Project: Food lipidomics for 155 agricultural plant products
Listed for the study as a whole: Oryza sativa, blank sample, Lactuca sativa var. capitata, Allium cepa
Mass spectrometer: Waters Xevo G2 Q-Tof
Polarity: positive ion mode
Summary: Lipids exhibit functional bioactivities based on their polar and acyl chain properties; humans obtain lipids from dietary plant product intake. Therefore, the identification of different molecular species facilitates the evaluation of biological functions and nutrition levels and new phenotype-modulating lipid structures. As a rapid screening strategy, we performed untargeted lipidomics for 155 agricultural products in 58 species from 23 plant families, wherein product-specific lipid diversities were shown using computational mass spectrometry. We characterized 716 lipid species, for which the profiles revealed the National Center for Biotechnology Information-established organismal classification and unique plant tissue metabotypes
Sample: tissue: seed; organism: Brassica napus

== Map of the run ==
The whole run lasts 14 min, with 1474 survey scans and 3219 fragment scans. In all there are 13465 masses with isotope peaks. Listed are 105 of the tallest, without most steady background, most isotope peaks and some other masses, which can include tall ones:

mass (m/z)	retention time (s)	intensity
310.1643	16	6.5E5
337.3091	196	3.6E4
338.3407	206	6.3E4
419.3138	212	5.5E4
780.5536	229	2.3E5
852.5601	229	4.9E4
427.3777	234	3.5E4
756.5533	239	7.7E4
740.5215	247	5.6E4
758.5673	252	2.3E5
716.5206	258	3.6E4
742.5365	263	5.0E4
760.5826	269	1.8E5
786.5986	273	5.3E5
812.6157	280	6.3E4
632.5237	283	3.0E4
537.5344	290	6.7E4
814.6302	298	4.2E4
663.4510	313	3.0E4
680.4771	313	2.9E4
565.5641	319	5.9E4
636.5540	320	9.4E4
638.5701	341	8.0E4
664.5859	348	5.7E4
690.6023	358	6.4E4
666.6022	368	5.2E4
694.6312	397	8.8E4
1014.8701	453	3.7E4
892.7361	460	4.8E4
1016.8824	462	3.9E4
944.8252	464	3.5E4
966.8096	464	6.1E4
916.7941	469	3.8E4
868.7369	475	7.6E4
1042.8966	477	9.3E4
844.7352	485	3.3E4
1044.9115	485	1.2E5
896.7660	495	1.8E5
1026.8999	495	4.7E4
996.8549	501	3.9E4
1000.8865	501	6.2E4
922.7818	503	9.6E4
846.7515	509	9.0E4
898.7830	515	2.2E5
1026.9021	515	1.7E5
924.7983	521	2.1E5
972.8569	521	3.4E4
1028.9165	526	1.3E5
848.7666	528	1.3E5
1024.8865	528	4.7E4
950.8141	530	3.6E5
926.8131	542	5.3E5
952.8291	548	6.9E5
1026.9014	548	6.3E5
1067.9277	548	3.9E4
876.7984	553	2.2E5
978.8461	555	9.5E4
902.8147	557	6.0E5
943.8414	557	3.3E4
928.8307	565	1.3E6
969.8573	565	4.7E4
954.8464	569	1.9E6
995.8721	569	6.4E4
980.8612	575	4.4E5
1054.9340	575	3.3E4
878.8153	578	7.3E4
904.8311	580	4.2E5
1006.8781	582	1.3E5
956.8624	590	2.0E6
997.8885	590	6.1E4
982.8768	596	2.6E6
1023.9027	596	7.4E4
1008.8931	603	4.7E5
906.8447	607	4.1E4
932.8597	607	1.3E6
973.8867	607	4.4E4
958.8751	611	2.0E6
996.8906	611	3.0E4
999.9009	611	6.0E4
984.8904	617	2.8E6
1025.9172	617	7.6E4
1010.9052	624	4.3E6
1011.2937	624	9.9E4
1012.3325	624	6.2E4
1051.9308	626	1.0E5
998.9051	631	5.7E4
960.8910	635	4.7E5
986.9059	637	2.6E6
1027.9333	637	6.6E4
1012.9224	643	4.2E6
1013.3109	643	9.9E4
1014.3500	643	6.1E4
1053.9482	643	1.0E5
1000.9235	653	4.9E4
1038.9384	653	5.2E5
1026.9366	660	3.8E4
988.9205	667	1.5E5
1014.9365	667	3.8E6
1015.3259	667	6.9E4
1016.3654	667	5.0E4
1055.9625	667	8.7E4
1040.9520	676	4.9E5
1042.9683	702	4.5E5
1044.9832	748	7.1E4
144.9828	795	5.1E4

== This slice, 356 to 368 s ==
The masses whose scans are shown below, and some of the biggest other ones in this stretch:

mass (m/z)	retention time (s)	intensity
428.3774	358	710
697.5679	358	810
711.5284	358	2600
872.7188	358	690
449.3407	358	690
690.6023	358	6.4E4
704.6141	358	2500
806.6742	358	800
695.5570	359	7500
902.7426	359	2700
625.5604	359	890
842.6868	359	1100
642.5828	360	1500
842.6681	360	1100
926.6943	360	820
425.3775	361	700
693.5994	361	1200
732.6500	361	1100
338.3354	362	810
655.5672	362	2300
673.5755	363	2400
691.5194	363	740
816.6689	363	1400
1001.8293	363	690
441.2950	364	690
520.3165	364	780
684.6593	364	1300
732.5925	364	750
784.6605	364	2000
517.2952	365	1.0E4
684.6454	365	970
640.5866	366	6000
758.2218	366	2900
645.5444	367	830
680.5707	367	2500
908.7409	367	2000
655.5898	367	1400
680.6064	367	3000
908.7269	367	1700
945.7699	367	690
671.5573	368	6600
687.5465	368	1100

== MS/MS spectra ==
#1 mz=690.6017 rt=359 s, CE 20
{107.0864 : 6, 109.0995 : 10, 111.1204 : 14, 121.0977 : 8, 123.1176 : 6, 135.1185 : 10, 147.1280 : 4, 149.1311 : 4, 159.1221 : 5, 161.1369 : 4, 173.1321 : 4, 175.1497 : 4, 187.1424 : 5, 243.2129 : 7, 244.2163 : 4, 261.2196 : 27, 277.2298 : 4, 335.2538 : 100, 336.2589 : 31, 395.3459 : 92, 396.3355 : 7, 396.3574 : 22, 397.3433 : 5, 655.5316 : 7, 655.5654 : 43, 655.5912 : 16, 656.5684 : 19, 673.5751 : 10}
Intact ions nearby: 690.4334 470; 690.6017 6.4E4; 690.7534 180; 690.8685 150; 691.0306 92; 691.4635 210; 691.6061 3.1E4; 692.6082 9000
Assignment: Composition C43H80NO5+; not identified further. This scan alone may not settle the call. Much of the strong signal is not assigned to this ion.

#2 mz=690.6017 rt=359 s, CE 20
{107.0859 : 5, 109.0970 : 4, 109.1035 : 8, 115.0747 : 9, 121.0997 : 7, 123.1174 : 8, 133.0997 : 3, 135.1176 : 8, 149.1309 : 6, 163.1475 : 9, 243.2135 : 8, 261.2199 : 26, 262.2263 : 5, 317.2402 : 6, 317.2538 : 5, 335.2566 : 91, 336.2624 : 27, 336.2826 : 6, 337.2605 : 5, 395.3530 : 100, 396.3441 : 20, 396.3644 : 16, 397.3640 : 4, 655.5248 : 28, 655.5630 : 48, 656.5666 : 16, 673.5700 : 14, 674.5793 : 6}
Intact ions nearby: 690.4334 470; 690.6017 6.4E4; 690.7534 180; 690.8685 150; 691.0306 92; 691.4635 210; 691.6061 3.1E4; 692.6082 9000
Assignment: DG 18:3_22:1, C43H76O5, [M+NH4]+; diacylglycerol by its class-specific fragments.
Annotated peaks:
655.5630: C43H75O4+ (H2O + NH3 lost)
395.3530: C25H47O3+
335.2566: C21H35O3+
261.2199: C18H29O+
163.1475: C12H19+
135.1176: C10H15+
123.1174: C9H15+
115.0747: C6H11O2+
107.0859: C8H11+

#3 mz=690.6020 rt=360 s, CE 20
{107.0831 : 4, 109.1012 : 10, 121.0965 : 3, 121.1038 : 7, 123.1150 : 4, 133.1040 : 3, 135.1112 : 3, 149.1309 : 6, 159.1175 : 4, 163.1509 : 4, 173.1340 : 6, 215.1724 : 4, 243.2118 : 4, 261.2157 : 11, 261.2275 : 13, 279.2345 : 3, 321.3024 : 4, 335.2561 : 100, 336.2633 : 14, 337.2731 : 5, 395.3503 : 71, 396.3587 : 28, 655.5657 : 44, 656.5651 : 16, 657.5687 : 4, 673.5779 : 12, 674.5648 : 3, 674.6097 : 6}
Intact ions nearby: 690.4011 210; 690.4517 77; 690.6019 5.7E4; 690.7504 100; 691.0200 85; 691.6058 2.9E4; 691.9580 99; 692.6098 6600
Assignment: Level 3: DG 18:3_22:1 | C43H76O5 | [M+NH4]+.
Annotated peaks:
673.5779: C43H77O5+ (NH3 lost)
656.5651: C42H74NO4+
655.5657: C43H75O4+ (H2O + NH3 lost)
395.3503: C25H47O3+
337.2731: C21H37O3+
335.2561: C21H35O3+
109.1012: C8H13+

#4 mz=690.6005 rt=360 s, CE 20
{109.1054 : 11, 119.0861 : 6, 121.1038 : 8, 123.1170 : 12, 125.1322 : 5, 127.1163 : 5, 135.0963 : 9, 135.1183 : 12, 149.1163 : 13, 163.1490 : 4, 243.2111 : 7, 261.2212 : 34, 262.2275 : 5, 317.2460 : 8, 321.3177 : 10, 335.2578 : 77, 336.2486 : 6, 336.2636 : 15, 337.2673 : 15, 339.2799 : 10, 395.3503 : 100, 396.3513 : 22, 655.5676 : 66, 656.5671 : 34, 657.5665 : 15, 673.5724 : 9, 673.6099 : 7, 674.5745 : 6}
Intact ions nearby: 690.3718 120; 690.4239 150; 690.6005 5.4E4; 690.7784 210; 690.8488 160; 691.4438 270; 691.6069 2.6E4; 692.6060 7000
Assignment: Fragments are those of a diacylglycerol. Mass fits DG 18:3_22:1, C43H76O5, as [M+NH4]+. Double-bond positions are not determined.
Annotated peaks:
674.5745: C42H76NO5+ (CH4 lost)
673.5724: C43H77O5+ (NH3 lost)
657.5665: C42H75NO4+•
655.5676: C43H75O4+ (H2O + NH3 lost)
395.3503: C25H47O3+
335.2578: C21H35O3+
317.2460: C21H33O2+
261.2212: C18H29O+
243.2111: C18H27+
163.1490: C12H19+
149.1163: C7H17O3+
125.1322: C9H17+
123.1170: C9H15+
119.0861: C9H11+

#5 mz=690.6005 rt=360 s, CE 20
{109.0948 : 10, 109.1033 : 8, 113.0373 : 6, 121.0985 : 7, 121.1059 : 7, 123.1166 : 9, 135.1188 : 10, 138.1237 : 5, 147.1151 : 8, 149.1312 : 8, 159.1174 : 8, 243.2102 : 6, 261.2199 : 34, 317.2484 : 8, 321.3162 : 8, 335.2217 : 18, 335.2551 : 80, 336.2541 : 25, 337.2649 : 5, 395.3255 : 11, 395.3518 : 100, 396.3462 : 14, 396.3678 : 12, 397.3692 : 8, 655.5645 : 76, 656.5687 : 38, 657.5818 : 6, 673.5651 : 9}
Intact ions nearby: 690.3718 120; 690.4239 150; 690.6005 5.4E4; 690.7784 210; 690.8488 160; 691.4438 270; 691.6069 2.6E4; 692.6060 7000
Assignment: Composition C43H80NO5+; not identified further. Estimated probability 1.00.
Annotated peaks:
655.5645: C43H75O4+ (H2O + NH3 lost)
397.3692: C25H49O3+
396.3462: C24H46NO3+
395.3518: C25H47O3+
336.2541: C20H34NO3+
335.2217: C20H31O4+
321.3162: C22H41O+
317.2484: C21H33O2+
261.2199: C18H29O+
243.2102: C18H27+
159.1174: C12H15+
123.1166: C9H15+

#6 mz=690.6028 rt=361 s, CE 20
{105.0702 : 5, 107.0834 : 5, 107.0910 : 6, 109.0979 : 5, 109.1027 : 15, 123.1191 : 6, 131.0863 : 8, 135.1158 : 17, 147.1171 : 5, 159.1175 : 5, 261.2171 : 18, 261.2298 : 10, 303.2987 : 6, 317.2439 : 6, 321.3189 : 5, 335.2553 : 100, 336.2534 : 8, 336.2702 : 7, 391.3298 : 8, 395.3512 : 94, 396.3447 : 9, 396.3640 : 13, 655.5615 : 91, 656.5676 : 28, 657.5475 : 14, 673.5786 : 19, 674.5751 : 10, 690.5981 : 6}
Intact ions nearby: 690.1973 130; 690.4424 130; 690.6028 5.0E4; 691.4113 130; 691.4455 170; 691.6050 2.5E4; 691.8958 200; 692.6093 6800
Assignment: Level 3: DG 18:3_22:1 | C43H76O5 | [M+NH4]+. Chain lengths come from the fragments; sn-positions and double-bond positions are open.
Annotated peaks:
690.5981: C43H80NO5+ precursor
674.5751: C42H76NO5+ (CH4 lost)
673.5786: C43H77O5+ (NH3 lost)
395.3512: C25H47O3+
336.2702: C24H34N+
336.2534: C20H34NO3+
159.1175: C12H15+
147.1171: C11H15+
131.0863: C10H11+
105.0702: C8H9+

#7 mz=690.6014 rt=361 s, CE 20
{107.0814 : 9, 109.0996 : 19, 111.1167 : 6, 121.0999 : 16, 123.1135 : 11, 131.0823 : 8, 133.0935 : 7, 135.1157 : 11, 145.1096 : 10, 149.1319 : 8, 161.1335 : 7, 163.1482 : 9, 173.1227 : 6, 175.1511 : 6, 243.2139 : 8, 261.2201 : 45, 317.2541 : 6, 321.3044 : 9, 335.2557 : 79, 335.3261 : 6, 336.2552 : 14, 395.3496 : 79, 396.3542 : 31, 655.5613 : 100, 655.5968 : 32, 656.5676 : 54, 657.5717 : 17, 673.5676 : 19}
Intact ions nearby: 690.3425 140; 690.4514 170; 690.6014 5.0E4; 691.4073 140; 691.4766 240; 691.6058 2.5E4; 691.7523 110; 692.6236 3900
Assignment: [M+NH4]+ of DG 18:3_22:1, C43H76O5 (rule-based lipid annotation). Chain lengths come from the fragments; sn-positions and double-bond positions are open.
Annotated peaks:
395.3496: C25H47O3+
336.2552: C20H34NO3+
261.2201: C18H29O+
163.1482: C12H19+
149.1319: C11H17+
111.1167: C8H15+

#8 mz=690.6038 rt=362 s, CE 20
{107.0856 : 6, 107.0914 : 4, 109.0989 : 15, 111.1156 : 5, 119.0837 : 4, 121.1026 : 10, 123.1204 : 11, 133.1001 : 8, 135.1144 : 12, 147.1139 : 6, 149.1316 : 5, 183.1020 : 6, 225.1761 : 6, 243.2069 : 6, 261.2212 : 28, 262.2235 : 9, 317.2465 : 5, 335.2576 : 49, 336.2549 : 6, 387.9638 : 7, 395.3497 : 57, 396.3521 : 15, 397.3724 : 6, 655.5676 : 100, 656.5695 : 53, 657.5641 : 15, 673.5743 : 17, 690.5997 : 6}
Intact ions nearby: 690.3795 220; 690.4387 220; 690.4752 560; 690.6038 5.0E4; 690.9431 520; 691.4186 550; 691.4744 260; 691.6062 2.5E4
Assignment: Lipid: DG 18:3_22:1 (C43H76O5, [M+NH4]+).
Annotated peaks:
690.5997: C43H80NO5+ precursor
673.5743: C43H77O5+ (NH3 lost)
655.5676: C43H75O4+ (H2O + NH3 lost)
395.3497: C25H47O3+
336.2549: C20H34NO3+
335.2576: C21H35O3+
317.2465: C21H33O2+
261.2212: C18H29O+
183.1020: C10H15O3+
149.1316: C11H17+
107.0856: C8H11+

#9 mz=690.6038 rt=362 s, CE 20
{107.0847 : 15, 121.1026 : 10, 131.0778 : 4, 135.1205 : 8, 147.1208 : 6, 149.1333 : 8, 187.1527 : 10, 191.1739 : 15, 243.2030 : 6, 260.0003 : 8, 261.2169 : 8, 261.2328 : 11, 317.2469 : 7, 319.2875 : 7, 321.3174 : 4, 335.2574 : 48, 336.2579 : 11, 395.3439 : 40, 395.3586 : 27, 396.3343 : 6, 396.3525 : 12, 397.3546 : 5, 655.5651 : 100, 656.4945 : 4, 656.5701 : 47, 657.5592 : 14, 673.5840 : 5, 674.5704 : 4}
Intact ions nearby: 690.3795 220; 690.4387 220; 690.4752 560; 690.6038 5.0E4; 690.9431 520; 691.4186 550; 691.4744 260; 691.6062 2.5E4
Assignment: Ion C43H80NO5+, likely [M+NH4]+ of C43H76O5; structure open. Estimated probability 0.91. Likely class: Glycerolipids. This scan alone may not settle the call.
Annotated peaks:
655.5651: C43H75O4+ (H2O + NH3 lost)
335.2574: C21H35O3+
317.2469: C21H33O2+
149.1333: C11H17+
107.0847: C8H11+

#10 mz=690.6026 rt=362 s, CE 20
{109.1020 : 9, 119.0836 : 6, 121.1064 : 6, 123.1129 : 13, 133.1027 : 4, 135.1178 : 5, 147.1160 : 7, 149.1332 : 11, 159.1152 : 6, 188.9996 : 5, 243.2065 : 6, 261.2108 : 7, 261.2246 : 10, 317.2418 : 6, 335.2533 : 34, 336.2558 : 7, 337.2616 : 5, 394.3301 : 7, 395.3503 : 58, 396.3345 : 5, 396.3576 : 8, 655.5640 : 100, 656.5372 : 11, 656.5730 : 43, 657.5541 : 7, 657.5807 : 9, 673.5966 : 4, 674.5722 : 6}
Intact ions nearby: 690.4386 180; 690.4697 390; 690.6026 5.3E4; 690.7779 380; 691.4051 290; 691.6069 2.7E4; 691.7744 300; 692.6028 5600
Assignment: Ion C43H80NO5+, likely [M+NH4]+ of C43H76O5; structure open. Estimated probability 0.96. Likely class: Glycerolipids.
Annotated peaks:
674.5722: C42H76NO5+ (CH4 lost)
656.5730: C43H76O4+•
655.5640: C43H75O4+ (H2O + NH3 lost)
395.3503: C25H47O3+
394.3301: C24H44NO3+
149.1332: C11H17+
147.1160: C11H15+
135.1178: C10H15+
109.1020: C8H13+

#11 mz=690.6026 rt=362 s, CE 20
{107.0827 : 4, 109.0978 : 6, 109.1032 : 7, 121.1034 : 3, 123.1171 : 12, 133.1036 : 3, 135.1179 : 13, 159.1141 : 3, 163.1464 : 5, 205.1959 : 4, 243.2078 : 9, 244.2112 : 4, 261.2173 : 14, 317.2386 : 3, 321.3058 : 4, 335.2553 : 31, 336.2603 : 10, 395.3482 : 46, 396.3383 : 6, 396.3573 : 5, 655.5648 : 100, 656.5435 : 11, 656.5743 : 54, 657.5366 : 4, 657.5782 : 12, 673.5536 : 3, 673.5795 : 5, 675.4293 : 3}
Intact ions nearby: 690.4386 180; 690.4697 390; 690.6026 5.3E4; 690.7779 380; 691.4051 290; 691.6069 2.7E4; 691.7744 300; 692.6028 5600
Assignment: Ion C43H80NO5+, likely [M+NH4]+ of C43H76O5; structure open. Estimated probability 0.91. Likely class: Glycerolipids. This scan alone may not settle the call.
Annotated peaks:
673.5795: C43H77O5+ (NH3 lost)
656.5743: C43H76O4+•
655.5648: C43H75O4+ (H2O + NH3 lost)
205.1959: C15H25+
123.1171: C9H15+

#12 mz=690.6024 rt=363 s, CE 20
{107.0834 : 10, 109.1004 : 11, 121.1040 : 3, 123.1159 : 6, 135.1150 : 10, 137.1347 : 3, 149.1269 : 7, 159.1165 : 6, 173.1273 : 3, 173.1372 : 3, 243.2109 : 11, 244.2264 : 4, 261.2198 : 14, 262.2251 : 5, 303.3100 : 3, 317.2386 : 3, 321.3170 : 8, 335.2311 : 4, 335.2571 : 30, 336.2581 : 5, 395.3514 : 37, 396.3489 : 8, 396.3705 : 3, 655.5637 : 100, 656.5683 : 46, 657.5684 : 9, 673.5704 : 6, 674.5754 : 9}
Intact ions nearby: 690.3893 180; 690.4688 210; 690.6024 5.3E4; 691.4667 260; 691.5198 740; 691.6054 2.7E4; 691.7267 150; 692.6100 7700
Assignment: Fragments are those of a diacylglycerol. Mass fits DG 18:3_22:1, C43H76O5, as [M+NH4]+. Chain lengths come from the fragments; sn-positions and double-bond positions are open.
Annotated peaks:
674.5754: C42H76NO5+ (CH4 lost)
655.5637: C43H75O4+ (H2O + NH3 lost)
396.3489: C24H46NO3+
395.3514: C25H47O3+
335.2571: C21H35O3+
321.3170: C22H41O+
261.2198: C18H29O+
243.2109: C18H27+
159.1165: C12H15+
123.1159: C9H15+
109.1004: C8H13+

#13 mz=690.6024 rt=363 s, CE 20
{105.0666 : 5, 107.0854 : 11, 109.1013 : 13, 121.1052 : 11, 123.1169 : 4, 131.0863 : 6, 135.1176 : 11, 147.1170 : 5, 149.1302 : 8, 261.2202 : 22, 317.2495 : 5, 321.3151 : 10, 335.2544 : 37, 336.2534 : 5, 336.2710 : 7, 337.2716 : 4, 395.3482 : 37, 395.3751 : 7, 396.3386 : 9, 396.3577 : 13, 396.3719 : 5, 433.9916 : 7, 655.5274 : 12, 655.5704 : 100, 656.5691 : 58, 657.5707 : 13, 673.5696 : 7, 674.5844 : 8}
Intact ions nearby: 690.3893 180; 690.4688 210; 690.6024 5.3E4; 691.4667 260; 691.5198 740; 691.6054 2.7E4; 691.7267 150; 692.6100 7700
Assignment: Composition C43H80NO5+; not identified further. This scan alone may not settle the call.

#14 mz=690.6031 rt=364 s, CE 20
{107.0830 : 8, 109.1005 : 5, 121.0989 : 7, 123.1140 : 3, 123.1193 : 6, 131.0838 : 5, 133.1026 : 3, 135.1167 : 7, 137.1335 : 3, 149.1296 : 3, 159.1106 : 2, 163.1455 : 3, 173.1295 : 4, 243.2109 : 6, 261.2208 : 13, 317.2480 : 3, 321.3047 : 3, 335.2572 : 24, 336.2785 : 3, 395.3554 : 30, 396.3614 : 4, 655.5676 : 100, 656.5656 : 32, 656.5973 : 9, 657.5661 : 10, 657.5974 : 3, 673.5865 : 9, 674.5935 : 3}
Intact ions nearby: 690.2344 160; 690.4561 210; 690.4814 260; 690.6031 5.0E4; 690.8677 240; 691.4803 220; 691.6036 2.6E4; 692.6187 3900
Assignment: DG 18:3_22:1, C43H76O5, [M+NH4]+; diacylglycerol by its class-specific fragments. Double-bond positions are not determined.
Annotated peaks:
655.5676: C43H75O4+ (H2O + NH3 lost)
335.2572: C21H35O3+
261.2208: C18H29O+
243.2109: C18H27+
135.1167: C10H15+
109.1005: C8H13+

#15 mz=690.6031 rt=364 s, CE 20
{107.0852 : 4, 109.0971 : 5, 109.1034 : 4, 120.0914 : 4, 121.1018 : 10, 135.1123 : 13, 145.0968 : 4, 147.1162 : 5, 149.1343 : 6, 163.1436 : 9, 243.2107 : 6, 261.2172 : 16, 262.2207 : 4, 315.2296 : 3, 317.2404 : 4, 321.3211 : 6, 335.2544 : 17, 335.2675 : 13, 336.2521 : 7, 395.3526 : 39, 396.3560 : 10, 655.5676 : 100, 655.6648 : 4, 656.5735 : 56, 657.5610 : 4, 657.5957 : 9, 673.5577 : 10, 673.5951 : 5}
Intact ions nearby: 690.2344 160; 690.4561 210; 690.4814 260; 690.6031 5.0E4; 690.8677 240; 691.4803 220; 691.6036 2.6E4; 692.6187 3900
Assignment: Ion C43H80NO5+, likely [M+NH4]+ of C43H76O5; structure open. Estimated probability 0.97. Likely class: Glycerolipids.
Annotated peaks:
656.5735: C43H76O4+•
655.5676: C43H75O4+ (H2O + NH3 lost)
395.3526: C25H47O3+
336.2521: C20H34NO3+
243.2107: C18H27+
147.1162: C11H15+
121.1018: C9H13+
107.0852: C8H11+

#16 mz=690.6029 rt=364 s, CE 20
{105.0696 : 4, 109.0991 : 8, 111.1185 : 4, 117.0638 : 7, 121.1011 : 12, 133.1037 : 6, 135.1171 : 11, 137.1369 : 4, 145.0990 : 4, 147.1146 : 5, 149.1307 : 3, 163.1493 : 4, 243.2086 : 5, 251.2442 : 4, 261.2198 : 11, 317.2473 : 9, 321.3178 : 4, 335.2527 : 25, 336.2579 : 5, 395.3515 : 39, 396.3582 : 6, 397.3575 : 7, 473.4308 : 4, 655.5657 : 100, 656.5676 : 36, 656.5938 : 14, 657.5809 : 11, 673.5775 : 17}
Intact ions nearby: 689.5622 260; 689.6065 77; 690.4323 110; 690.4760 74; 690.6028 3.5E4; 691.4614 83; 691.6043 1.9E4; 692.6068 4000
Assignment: Ion C43H80NO5+, likely [M+NH4]+ of C43H76O5; structure open. Estimated probability 0.96. Likely class: Glycerolipids.
Annotated peaks:
673.5775: C43H77O5+ (NH3 lost)
655.5657: C43H75O4+ (H2O + NH3 lost)
395.3515: C25H47O3+
317.2473: C21H33O2+
261.2198: C18H29O+
135.1171: C10H15+
121.1011: C9H13+

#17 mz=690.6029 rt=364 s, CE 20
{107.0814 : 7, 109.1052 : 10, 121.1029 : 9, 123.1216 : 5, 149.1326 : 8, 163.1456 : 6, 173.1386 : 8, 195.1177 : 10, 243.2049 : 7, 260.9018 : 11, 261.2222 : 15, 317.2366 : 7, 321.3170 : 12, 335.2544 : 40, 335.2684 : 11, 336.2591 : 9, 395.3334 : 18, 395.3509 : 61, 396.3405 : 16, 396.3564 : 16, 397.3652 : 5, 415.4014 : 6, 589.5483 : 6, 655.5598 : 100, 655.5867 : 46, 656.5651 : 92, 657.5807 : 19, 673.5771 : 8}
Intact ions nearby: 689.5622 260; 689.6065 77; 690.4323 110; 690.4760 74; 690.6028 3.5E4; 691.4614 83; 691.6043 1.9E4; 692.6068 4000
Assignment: Composition C43H80NO5+; not identified further. Estimated probability 1.00. Likely class: Glycerolipids.
Annotated peaks:
673.5771: C43H77O5+ (NH3 lost)
656.5651: C42H74NO4+
655.5867: C43H77NO3+•
397.3652: C25H49O3+
395.3509: C25H47O3+
321.3170: C22H41O+
261.2222: C18H29O+
195.1177: C15H15+
149.1326: C11H17+

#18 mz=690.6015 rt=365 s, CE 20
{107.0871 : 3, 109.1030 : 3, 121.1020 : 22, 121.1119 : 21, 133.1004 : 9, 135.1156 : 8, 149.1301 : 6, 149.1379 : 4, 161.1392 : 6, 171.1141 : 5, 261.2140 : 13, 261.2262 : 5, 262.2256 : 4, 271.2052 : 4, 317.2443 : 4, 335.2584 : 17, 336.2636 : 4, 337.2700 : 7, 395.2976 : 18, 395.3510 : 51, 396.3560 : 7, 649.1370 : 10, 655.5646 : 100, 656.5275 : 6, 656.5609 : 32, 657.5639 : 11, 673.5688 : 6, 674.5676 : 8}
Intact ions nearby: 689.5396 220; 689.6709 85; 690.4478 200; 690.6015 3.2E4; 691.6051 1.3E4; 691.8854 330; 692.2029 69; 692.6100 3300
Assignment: Composition C43H80NO5+; not identified further. This scan alone may not settle the call. Estimated probability 0.96.
Annotated peaks:
656.5609: C42H74NO4+
655.5646: C43H75O4+ (H2O + NH3 lost)
395.3510: C25H47O3+
335.2584: C21H35O3+
271.2052: C19H27O+
133.1004: C10H13+
121.1020: C9H13+

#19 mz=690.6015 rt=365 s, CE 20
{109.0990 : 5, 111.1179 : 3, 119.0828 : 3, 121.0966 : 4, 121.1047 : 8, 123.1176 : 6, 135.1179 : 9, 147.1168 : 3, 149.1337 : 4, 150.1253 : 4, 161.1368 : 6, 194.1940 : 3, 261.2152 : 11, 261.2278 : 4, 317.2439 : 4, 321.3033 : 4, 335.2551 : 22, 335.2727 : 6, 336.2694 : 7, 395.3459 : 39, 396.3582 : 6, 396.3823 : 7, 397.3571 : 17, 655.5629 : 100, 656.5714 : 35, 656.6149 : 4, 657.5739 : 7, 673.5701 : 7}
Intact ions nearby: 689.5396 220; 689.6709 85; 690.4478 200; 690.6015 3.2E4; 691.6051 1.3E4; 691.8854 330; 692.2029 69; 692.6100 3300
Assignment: Ion C43H80NO5+, likely [M+NH4]+ of C43H76O5; structure open. Estimated probability 0.95. Likely class: Glycerolipids.
Annotated peaks:
656.5714: C43H76O4+•
655.5629: C43H75O4+ (H2O + NH3 lost)
396.3823: C25H50NO2+
336.2694: C24H34N+
335.2727: C25H35+
123.1176: C9H15+

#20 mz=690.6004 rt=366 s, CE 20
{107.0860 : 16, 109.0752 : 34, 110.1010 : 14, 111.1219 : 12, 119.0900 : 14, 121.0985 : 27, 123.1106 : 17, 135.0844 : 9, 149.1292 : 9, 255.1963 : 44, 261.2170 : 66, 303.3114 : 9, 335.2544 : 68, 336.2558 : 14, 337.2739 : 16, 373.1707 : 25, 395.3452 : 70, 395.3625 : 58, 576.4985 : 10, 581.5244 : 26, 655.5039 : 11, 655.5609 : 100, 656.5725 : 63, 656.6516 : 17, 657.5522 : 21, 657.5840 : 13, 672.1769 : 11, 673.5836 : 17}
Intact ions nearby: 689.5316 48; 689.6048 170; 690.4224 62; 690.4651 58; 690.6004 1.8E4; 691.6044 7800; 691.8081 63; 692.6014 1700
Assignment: Composition C43H80NO5+; not identified further.

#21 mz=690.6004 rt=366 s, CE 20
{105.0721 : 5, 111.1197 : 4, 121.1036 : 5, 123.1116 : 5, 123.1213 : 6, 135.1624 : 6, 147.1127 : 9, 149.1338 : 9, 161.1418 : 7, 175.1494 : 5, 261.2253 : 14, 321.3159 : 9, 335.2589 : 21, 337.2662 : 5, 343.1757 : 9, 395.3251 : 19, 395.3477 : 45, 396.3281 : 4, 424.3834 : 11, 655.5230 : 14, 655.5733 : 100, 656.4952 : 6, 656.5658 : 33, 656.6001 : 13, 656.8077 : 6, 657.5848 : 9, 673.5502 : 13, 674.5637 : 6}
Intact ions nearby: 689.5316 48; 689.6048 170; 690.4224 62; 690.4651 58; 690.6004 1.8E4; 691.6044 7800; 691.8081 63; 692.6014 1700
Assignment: Composition C43H80NO5+; not identified further.

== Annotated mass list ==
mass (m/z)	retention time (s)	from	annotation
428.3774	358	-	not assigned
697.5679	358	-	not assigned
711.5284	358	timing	probably [M+K]+ of the molecule that gives 690.6023 (DG 18:3_22:1)
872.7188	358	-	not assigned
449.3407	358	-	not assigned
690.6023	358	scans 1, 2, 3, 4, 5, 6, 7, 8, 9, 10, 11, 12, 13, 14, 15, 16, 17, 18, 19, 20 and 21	DG 18:3_22:1, C43H76O5 [M+NH4]+
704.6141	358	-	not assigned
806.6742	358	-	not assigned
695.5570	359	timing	probably [M+Na]+ of the molecule that gives 690.6023 (DG 18:3_22:1)
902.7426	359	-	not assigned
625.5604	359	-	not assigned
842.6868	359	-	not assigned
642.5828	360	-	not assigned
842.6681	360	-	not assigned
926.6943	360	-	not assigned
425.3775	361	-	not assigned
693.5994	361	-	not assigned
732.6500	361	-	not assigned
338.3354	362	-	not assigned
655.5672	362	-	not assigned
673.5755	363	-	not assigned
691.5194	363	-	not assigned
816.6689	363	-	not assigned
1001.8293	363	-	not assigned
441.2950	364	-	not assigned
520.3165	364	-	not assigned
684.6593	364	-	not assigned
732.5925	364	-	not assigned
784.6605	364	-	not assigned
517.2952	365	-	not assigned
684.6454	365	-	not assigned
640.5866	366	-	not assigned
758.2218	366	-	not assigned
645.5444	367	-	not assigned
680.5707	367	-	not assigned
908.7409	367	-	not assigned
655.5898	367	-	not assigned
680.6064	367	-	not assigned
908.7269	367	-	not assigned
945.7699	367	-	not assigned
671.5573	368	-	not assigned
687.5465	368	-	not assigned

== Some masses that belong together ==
- At 358 s, 3 masses probably come from one molecule, DG 18:3_22:1 (C43H76O5): 690.6023 [M+NH4]+, 695.5570 [M+Na]+ and 711.5284 [M+K]+.